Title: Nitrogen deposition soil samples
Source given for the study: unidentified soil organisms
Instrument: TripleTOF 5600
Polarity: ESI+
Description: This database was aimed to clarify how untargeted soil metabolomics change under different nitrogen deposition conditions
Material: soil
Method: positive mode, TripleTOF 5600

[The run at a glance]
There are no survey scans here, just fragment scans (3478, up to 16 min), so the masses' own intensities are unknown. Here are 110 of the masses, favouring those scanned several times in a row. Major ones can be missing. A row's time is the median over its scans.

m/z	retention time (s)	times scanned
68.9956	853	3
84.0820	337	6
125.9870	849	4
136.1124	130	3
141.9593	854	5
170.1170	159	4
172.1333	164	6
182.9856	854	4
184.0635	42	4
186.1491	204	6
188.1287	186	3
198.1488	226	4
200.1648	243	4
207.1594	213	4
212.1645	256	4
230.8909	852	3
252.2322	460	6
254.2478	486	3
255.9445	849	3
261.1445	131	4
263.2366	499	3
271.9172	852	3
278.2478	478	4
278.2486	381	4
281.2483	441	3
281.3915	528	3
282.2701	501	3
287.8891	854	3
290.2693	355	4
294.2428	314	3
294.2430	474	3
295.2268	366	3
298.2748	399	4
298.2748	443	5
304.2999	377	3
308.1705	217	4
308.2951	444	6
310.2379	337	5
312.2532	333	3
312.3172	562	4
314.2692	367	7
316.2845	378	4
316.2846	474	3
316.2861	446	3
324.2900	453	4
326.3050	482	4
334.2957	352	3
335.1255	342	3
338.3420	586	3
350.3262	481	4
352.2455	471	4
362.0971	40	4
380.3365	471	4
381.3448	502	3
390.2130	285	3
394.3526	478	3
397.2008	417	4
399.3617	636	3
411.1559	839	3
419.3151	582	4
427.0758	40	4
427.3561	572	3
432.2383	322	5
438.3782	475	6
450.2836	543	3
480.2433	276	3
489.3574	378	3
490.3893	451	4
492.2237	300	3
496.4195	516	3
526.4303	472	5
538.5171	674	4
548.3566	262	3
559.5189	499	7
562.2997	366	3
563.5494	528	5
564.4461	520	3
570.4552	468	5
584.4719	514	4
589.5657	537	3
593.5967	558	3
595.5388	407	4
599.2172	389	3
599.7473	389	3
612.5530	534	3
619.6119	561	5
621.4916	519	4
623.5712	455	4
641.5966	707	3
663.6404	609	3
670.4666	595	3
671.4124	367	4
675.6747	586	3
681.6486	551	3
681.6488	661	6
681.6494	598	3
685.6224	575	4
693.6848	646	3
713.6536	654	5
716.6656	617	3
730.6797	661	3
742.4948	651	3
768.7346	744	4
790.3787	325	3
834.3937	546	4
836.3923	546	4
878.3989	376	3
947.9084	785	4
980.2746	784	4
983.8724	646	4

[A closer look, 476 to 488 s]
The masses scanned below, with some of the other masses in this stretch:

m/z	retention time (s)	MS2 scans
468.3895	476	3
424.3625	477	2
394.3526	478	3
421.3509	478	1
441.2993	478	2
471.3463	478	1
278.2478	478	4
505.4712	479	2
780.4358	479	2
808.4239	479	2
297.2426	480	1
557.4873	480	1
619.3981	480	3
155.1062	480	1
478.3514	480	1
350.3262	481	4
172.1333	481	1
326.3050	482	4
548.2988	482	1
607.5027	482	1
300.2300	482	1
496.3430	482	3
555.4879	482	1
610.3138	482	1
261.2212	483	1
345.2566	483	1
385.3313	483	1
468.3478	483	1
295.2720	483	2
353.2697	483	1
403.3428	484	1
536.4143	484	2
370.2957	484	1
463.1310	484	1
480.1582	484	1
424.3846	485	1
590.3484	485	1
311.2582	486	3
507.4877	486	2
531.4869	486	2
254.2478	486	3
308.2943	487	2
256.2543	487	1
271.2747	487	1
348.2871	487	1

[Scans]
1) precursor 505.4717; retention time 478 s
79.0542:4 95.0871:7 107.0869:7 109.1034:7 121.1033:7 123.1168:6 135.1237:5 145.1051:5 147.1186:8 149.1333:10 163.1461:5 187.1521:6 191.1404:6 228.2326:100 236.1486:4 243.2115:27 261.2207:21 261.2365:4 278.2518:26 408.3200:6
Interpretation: Tentative composition C32H61N2O2+.
Structure candidates for C32H57NO2 [M+NH4]+, most likely first:
  CCC=CCC=CCC=CCCCCCCCC(=O)NC(=O)CCCCCCCCCCCCC (in silico) 0.20
  none of these 0.80
Fragment ions:
  m/z 261.2207 C18H29O+
  m/z 243.2115 C18H27+
  m/z 228.2326 C14H30NO+
  m/z 149.1333 C11H17+
  m/z 147.1186 C11H15+
  m/z 123.1168 C9H15+
  m/z 107.0869 C8H11+
  m/z 95.0871 C7H11+
  m/z 79.0542 C6H7+

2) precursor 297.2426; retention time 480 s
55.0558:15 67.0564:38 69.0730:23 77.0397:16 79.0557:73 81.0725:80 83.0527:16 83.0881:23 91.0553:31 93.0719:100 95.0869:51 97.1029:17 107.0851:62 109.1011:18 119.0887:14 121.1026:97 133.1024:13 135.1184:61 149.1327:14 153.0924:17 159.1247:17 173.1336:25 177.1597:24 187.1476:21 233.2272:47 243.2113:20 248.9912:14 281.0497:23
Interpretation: Likely formula C18H32O3 ([M+H]+, ion C18H33O3+).
Fragment ions:
  m/z 243.2113 C18H27+ loss of 3 H2O
  m/z 233.2272 C17H29+ loss of CH2O2 + H2O
  m/z 153.0924 C9H13O2+ loss of C9H20O
  m/z 149.1327 C11H17+ loss of C7H16O3
  m/z 135.1184 C10H15+ loss of C8H18O3
  m/z 133.1024 C10H13+
  m/z 121.1026 C9H13+ loss of C9H20O3
  m/z 109.1011 C8H13+ loss of C10H20O3
  m/z 107.0851 C8H11+ loss of C10H22O3
  m/z 97.1029 C7H13+
  m/z 95.0869 C7H11+
  m/z 91.0553 C7H7+
  m/z 79.0557 C6H7+
  m/z 77.0397 C6H5+
  m/z 55.0558 C4H7+

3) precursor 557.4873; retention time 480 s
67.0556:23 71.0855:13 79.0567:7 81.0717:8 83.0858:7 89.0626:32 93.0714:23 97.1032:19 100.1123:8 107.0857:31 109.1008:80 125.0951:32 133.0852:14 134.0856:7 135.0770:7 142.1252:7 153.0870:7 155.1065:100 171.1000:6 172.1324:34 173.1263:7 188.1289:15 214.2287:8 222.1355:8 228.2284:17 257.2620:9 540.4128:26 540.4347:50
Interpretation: Tentative composition C32H65N2O5+.
Fragment ions:
  m/z 222.1355 C9H20NO5+
  m/z 188.1289 C9H18NO3+
  m/z 172.1324 C9H18NO2+
  m/z 171.1000 C9H15O3+
  m/z 155.1065 C9H15O2+
  m/z 153.0870 C4H13N2O4+
  m/z 135.0770 C4H11N2O3+
  m/z 125.0951 C8H13O+
  m/z 109.1008 C8H13+
  m/z 107.0857 C8H11+
  m/z 100.1123 C6H14N+
  m/z 93.0714 C7H9+
  m/z 83.0858 C6H11+
  m/z 71.0855 C5H11+
  m/z 67.0556 C5H7+

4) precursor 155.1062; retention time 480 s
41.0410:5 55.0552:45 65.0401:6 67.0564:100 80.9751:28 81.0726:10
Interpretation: Tentative composition C9H15O2+. Another ion of the same compound would help confirm this. Much of the strong signal is not assigned to this ion.

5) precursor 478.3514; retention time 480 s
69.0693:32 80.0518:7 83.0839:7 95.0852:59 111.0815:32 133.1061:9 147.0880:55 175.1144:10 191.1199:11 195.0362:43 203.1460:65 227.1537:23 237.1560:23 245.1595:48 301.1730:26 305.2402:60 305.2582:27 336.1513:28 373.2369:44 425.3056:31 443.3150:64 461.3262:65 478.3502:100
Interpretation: Neutral losses: NH3 to 461.3262, H2O + NH3 to 443.3150. Low-mass fragments fit 69.0693 C5H9+.

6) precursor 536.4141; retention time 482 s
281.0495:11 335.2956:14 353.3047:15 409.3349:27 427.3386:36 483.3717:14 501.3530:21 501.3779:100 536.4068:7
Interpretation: Likely formula C28H54O8 ([M+NH4]+, ion C28H58NO8+). Class: Glycerolipids.
Structure candidates for C28H54O8 [M+NH4]+, most likely first:
  O=C(CCCCCCCCCCCCCCCCCCCCC(=O)OCC(O)CO)OCC(O)CO (in silico) 0.15
  O=C(CCCCCCCCCCCCCCCCCCCCC(=O)OC(CO)CO)OC(CO)CO (in silico) 0.05
  CC(C)CCCCCCCCCCCCCCCC(CC(=O)OCC(O)CO)C(=O)OCC(O)CO 0.05
  none of these 0.75
Fragment ions:
  m/z 501.3779 C28H53O7+ loss of H2O + NH3
  m/z 483.3717 C28H51O6+ loss of 2 H2O + NH3
  m/z 427.3386 C25H47O5+
  m/z 409.3349 C25H45O4+

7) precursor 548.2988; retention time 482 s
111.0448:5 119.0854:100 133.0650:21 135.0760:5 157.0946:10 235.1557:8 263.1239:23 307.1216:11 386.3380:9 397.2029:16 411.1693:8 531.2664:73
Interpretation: Likely formula C33H38O6 ([M+NH4]+, ion C33H42NO6+).
Fragment ions:
  m/z 397.2029 C24H29O5+ loss of C9H13NO
  m/z 235.1557 C11H23O5+
  m/z 133.0650 C9H9O+
  m/z 119.0854 C9H11+
  m/z 111.0448 C6H7O2+

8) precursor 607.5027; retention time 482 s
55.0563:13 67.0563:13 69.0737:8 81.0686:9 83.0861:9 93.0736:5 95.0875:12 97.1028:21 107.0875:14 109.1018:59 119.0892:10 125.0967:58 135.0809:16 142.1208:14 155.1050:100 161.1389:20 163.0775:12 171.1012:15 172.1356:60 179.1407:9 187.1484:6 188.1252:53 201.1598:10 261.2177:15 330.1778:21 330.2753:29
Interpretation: Low-mass fragments fit 161.1389 C6H17N4O+, 109.1018 C8H13+, 97.1028 C7H13+, 83.0861 C6H11+.

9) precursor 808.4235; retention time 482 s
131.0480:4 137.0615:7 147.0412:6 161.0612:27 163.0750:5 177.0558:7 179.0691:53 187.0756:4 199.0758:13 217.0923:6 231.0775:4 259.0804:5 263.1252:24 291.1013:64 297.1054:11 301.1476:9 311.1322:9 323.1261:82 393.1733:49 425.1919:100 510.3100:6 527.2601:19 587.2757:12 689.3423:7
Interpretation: Likely formula C45H58O12 ([M+NH4]+, ion C45H62NO12+).
Structure candidates for C45H58O12 [M+NH4]+, most likely first:
  COc1cc(C(Oc2ccc(C=CCOC(=O)CC(C)C)cc2OC)C(COC(=O)CC(C)C)Oc2ccc(C=CCOC(=O)CC(C)C)cc2OC)ccc1O (in silico) 0.19
  none of these 0.81
Fragment ions:
  m/z 527.2601 C30H39O8+
  m/z 510.3100 C27H44NO8+
  m/z 323.1261 C20H19O4+
  m/z 311.1322 C12H23O9+
  m/z 301.1476 C11H25O9+
  m/z 291.1013 C19H15O3+
  m/z 259.0804 C11H15O7+
  m/z 199.0758 C13H11O2+
  m/z 187.0756 C12H11O2+
  m/z 179.0691 C10H11O3+
  m/z 177.0558 C10H9O3+
  m/z 163.0750 C10H11O2+
  m/z 161.0612 C10H9O2+
  m/z 137.0615 C8H9O2+
  m/z 131.0480 C9H7O+

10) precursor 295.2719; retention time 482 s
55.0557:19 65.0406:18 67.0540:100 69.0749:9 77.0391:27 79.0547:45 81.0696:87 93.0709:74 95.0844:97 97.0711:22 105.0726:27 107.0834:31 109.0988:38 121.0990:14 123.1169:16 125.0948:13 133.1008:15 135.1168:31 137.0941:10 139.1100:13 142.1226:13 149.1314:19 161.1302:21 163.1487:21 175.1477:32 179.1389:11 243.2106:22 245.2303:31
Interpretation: Tentative composition C18H35N2O+. Another ion of the same compound would help confirm this.
Fragment ions:
  m/z 163.1487 C12H19+ loss of C6H16N2O
  m/z 149.1314 C11H17+ loss of C7H18N2O
  m/z 142.1226 C8H16NO+ loss of C10H19N
  m/z 135.1168 C10H15+ loss of C8H20N2O
  m/z 133.1008 C10H13+
  m/z 125.0948 C8H13O+ loss of C10H22N2
  m/z 123.1169 C9H15+ loss of C9H20N2O
  m/z 95.0844 C7H11+
  m/z 93.0709 C7H9+
  m/z 81.0696 C6H9+
  m/z 79.0547 C6H7+
  m/z 77.0391 C6H5+
  m/z 67.0540 C5H7+
  m/z 55.0557 C4H7+

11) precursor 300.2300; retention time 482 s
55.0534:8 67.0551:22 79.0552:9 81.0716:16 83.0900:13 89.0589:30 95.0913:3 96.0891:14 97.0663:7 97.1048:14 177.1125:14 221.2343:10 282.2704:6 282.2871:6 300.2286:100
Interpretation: The ion is C18H31NNaO+. Another ion of the same compound would help confirm this.

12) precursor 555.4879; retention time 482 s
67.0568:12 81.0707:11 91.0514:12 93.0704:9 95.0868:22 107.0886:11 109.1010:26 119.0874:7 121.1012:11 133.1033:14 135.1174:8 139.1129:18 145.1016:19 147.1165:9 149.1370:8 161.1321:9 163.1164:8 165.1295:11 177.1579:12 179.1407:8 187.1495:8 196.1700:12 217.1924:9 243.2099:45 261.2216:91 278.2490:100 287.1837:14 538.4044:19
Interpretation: Tentative composition C36H63N2O2+.
Fragment ions:
  m/z 278.2490 C18H32NO+
  m/z 261.2216 C18H29O+
  m/z 243.2099 C18H27+
  m/z 217.1924 C11H25N2O2+
  m/z 196.1700 C12H22NO+
  m/z 187.1495 C14H19+
  m/z 161.1321 C12H17+
  m/z 147.1165 C11H15+
  m/z 145.1016 C11H13+
  m/z 139.1129 C9H15O+
  m/z 135.1174 C10H15+
  m/z 121.1012 C9H13+
  m/z 109.1010 C8H13+
  m/z 95.0868 C7H11+
  m/z 93.0704 C7H9+
  m/z 91.0514 C2H7N2O2+
  m/z 81.0707 C6H9+

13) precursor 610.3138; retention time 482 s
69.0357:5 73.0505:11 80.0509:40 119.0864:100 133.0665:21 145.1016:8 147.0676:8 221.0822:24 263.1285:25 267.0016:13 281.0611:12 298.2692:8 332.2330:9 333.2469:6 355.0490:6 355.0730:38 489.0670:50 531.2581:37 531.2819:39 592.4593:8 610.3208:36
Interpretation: Low-mass fragments fit 145.1016 C11H13+, 119.0864 C9H11+, 80.0509 C5H6N+.

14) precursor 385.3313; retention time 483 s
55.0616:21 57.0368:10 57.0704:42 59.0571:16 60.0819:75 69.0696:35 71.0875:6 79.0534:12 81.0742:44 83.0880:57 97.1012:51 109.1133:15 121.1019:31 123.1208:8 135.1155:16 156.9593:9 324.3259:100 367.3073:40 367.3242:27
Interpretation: Low-mass fragments fit 121.1019 C9H13+, 97.1012 C7H13+, 69.0696 C5H9+, 60.0819 C3H10N+, 57.0704 C4H9+.

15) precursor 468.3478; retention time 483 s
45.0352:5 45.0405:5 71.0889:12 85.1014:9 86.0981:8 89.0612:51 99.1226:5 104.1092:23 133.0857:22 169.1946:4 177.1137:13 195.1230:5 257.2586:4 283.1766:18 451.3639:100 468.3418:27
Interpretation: Tentative composition C23H51NO6P+. A better scan would help confirm this. Much of the strong signal is not assigned to this ion.

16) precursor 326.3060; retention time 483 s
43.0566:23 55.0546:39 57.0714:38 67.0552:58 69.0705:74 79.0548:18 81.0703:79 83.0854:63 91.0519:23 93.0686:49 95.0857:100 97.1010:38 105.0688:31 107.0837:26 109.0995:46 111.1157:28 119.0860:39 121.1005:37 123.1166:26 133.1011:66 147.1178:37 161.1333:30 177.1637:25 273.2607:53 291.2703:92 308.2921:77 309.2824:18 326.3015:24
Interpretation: Likely formula C20H39NO2 ([M+H]+, ion C20H40NO2+).
Fragment ions:
  m/z 308.2921 C20H38NO+ loss of H2O
  m/z 291.2703 C20H35O+ loss of H2O + NH3
  m/z 273.2607 C20H33+ loss of 2 H2O + NH3
  m/z 177.1637 C13H21+
  m/z 161.1333 C12H17+
  m/z 147.1178 C11H15+
  m/z 133.1011 C10H13+
  m/z 123.1166 C9H15+
  m/z 121.1005 C9H13+
  m/z 119.0860 C9H11+
  m/z 111.1157 C8H15+
  m/z 105.0688 C8H9+
  m/z 97.1010 C7H13+
  m/z 95.0857 C7H11+
  m/z 93.0686 C7H9+
  m/z 83.0854 C6H11+
  m/z 81.0703 C6H9+
  m/z 79.0548 C6H7+
  m/z 69.0705 C5H9+
  m/z 67.0552 C5H7+
  m/z 57.0714 C4H9+
  m/z 55.0546 C4H7+

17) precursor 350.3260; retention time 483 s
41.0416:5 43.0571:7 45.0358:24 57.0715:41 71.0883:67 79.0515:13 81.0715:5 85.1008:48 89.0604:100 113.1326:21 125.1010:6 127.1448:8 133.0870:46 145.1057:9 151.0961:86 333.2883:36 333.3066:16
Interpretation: Tentatively 2-[2-(2-tridecoxyethoxy)ethoxy]ethanol, CCCCCCCCCCCCCOCCOCCOCCO or a related isomer (C19H40O4, [M+NH4]+). Class: Organooxygen compounds.
Fragment ions:
  m/z 151.0961 C6H15O4+ loss of C13H29N
  m/z 113.1326 C8H17+
  m/z 85.1008 C6H13+
  m/z 81.0715 C6H9+
  m/z 57.0715 C4H9+

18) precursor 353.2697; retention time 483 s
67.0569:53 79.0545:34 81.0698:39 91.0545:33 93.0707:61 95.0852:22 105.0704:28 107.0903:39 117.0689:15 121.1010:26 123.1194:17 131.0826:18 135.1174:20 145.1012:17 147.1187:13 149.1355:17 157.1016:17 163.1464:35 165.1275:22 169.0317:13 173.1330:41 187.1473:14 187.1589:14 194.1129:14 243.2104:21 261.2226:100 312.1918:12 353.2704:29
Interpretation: A weak lead: MG 18:3, C21H36O4, [M+H]+.
Fragment ions:
  m/z 353.2704 precursor
  m/z 261.2226 C18H29O+ loss of C3H8O3
  m/z 243.2104 C18H27+
  m/z 187.1473 C14H19+
  m/z 173.1330 C13H17+
  m/z 165.1275 C11H17O+ loss of C10H20O3
  m/z 157.1016 C12H13+
  m/z 147.1187 C11H15+
  m/z 145.1012 C11H13+
  m/z 135.1174 C10H15+
  m/z 121.1010 C9H13+
  m/z 117.0689 C9H9+
  m/z 105.0704 C8H9+
  m/z 95.0852 C7H11+
  m/z 93.0707 C7H9+
  m/z 91.0545 C7H7+
  m/z 81.0698 C6H9+
  m/z 79.0545 C6H7+

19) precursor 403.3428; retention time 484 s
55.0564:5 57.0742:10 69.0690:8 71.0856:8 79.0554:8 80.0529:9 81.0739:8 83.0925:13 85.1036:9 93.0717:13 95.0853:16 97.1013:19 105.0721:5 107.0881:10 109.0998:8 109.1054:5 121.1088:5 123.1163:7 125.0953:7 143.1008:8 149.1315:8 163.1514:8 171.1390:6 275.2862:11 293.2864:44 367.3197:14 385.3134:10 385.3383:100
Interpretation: Tentative composition C23H47O5+. Much of the strong signal is not assigned to this ion.

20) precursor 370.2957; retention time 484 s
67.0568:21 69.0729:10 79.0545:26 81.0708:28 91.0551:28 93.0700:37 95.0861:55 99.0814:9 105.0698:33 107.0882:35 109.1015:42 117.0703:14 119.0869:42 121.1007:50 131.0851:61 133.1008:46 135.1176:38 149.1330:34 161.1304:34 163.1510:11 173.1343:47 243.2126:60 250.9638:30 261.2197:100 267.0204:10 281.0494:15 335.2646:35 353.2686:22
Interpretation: Appears at about the same time as scan 18, and together they fit one molecule, C21H36O4, as [M+H]+ there and [M+NH4]+ here. Level 3: C21H36O4 | [M+NH4]+ | MG 18:3 or isomer.
Fragment ions:
  m/z 261.2197 C18H29O+
  m/z 243.2126 C18H27+
  m/z 173.1343 C13H17+
  m/z 149.1330 C11H17+
  m/z 135.1176 C10H15+
  m/z 133.1008 C10H13+
  m/z 131.0851 C10H11+
  m/z 121.1007 C9H13+
  m/z 119.0869 C9H11+
  m/z 117.0703 C9H9+
  m/z 109.1015 C8H13+
  m/z 105.0698 C8H9+
  m/z 95.0861 C7H11+
  m/z 93.0700 C7H9+
  m/z 91.0551 C7H7+
  m/z 81.0708 C6H9+
  m/z 79.0545 C6H7+

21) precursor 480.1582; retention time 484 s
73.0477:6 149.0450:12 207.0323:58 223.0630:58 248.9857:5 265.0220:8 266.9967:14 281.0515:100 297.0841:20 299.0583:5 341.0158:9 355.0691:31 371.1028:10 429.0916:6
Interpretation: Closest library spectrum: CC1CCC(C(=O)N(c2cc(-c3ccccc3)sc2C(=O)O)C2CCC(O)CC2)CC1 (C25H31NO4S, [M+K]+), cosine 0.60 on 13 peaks; too weak to name it.

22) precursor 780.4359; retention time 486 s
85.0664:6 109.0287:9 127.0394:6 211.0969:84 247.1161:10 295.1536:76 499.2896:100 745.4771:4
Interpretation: Likely formula C37H62O16 ([M+NH4]+, ion C37H66NO16+).
Structure candidates for C37H62O16 [M+NH4]+, most likely first:
  CC(C)CC(=O)OCC1OC(COC(=O)CC(C)C)(OC2OC(CO)C(O)C(O)C2OC(=O)CC(C)C)C(OC(=O)CC(C)C)C1OC(=O)CC(C)C 0.07
  CCC(C)C(=O)OC1C(COC(=O)CC(C)C)OC(COC(=O)CC(C)C)(OC2OC(CO)C(O)C(O)C2OC(=O)CC(C)C)C1OC(=O)CC(C)C 0.05
  CCC(C)C(=O)OCC1(OC2OC(CO)C(O)C(O)C2OC(=O)CC(C)C)OC(COC(=O)CC(C)C)C(OC(=O)CC(C)C)C1OC(=O)CC(C)C 0.04
  none of these 0.84
Fragment ions:
  m/z 499.2896 C26H43O9+
  m/z 295.1536 C16H23O5+
  m/z 247.1161 C11H19O6+
  m/z 211.0969 C11H15O4+
  m/z 127.0394 C6H7O3+
  m/z 109.0287 C6H5O2+
  m/z 85.0664 C5H9O+

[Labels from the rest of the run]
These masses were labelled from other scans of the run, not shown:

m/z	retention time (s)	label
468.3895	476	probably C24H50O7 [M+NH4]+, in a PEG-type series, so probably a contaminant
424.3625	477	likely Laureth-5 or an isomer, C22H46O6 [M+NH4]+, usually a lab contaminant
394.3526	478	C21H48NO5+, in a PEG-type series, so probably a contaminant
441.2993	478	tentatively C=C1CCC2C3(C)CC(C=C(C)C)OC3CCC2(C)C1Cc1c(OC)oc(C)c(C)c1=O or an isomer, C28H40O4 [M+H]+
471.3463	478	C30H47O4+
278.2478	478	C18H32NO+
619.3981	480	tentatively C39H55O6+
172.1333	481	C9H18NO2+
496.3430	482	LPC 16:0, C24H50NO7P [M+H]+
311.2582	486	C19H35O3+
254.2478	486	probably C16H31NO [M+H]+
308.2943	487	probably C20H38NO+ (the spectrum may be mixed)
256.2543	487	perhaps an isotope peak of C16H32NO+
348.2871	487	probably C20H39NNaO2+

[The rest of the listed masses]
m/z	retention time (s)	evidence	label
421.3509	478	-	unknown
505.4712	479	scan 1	tentatively C32H61N2O2+
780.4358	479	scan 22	probably C37H62O16 [M+NH4]+
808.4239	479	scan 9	probably C45H58O12 [M+NH4]+
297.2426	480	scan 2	probably C18H32O3 [M+H]+
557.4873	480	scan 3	tentatively C32H65N2O5+
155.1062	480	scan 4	tentatively C9H15O2+ (the spectrum may be mixed)
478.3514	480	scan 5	unknown
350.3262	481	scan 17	tentatively 2-[2-(2-tridecoxyethoxy)ethoxy]ethanol or an isomer, C19H40O4 [M+NH4]+, usually a lab contaminant
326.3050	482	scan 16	probably C20H39NO2 [M+H]+
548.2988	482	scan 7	probably C33H38O6 [M+NH4]+
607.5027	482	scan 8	unknown
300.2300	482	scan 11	probably C18H31NNaO+
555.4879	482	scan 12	tentatively C36H63N2O2+
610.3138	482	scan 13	unknown
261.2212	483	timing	probably [M+H-2H2O]+ of the molecule that gives 297.2426 (C18H32O3)
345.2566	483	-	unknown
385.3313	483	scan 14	unknown
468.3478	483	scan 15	tentatively C23H51NO6P+ (the spectrum may be mixed)
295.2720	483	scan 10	tentatively C18H35N2O+
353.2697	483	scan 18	tentatively MG 18:3, C21H36O4 [M+H]+
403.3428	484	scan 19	tentatively C23H47O5+ (the spectrum may be mixed)
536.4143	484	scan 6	probably C28H54O8 [M+NH4]+
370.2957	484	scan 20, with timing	probably [M+NH4]+ of the molecule that gives 353.2697 (tentatively MG 18:3)
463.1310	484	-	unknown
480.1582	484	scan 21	unknown
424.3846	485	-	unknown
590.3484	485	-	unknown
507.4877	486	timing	probably [2M+H]+ of the molecule that gives 254.2478 (C16H31NO)
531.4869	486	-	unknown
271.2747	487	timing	probably [M+NH4]+ of the molecule that gives 254.2478 (C16H31NO)

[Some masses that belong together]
- At 480 s, 2 masses probably come from one molecule, C18H32O3: 297.2426 [M+H]+ and 261.2212 [M+H-2H2O]+.
- At 483 s, 2 masses probably come from one molecule, tentatively MG 18:3 (C21H36O4): 353.2697 [M+H]+ and 370.2957 [M+NH4]+.
- At 486 s, 3 masses probably come from one molecule, C16H31NO: 254.2478 [M+H]+, 271.2747 [M+NH4]+ and 507.4877 [2M+H]+.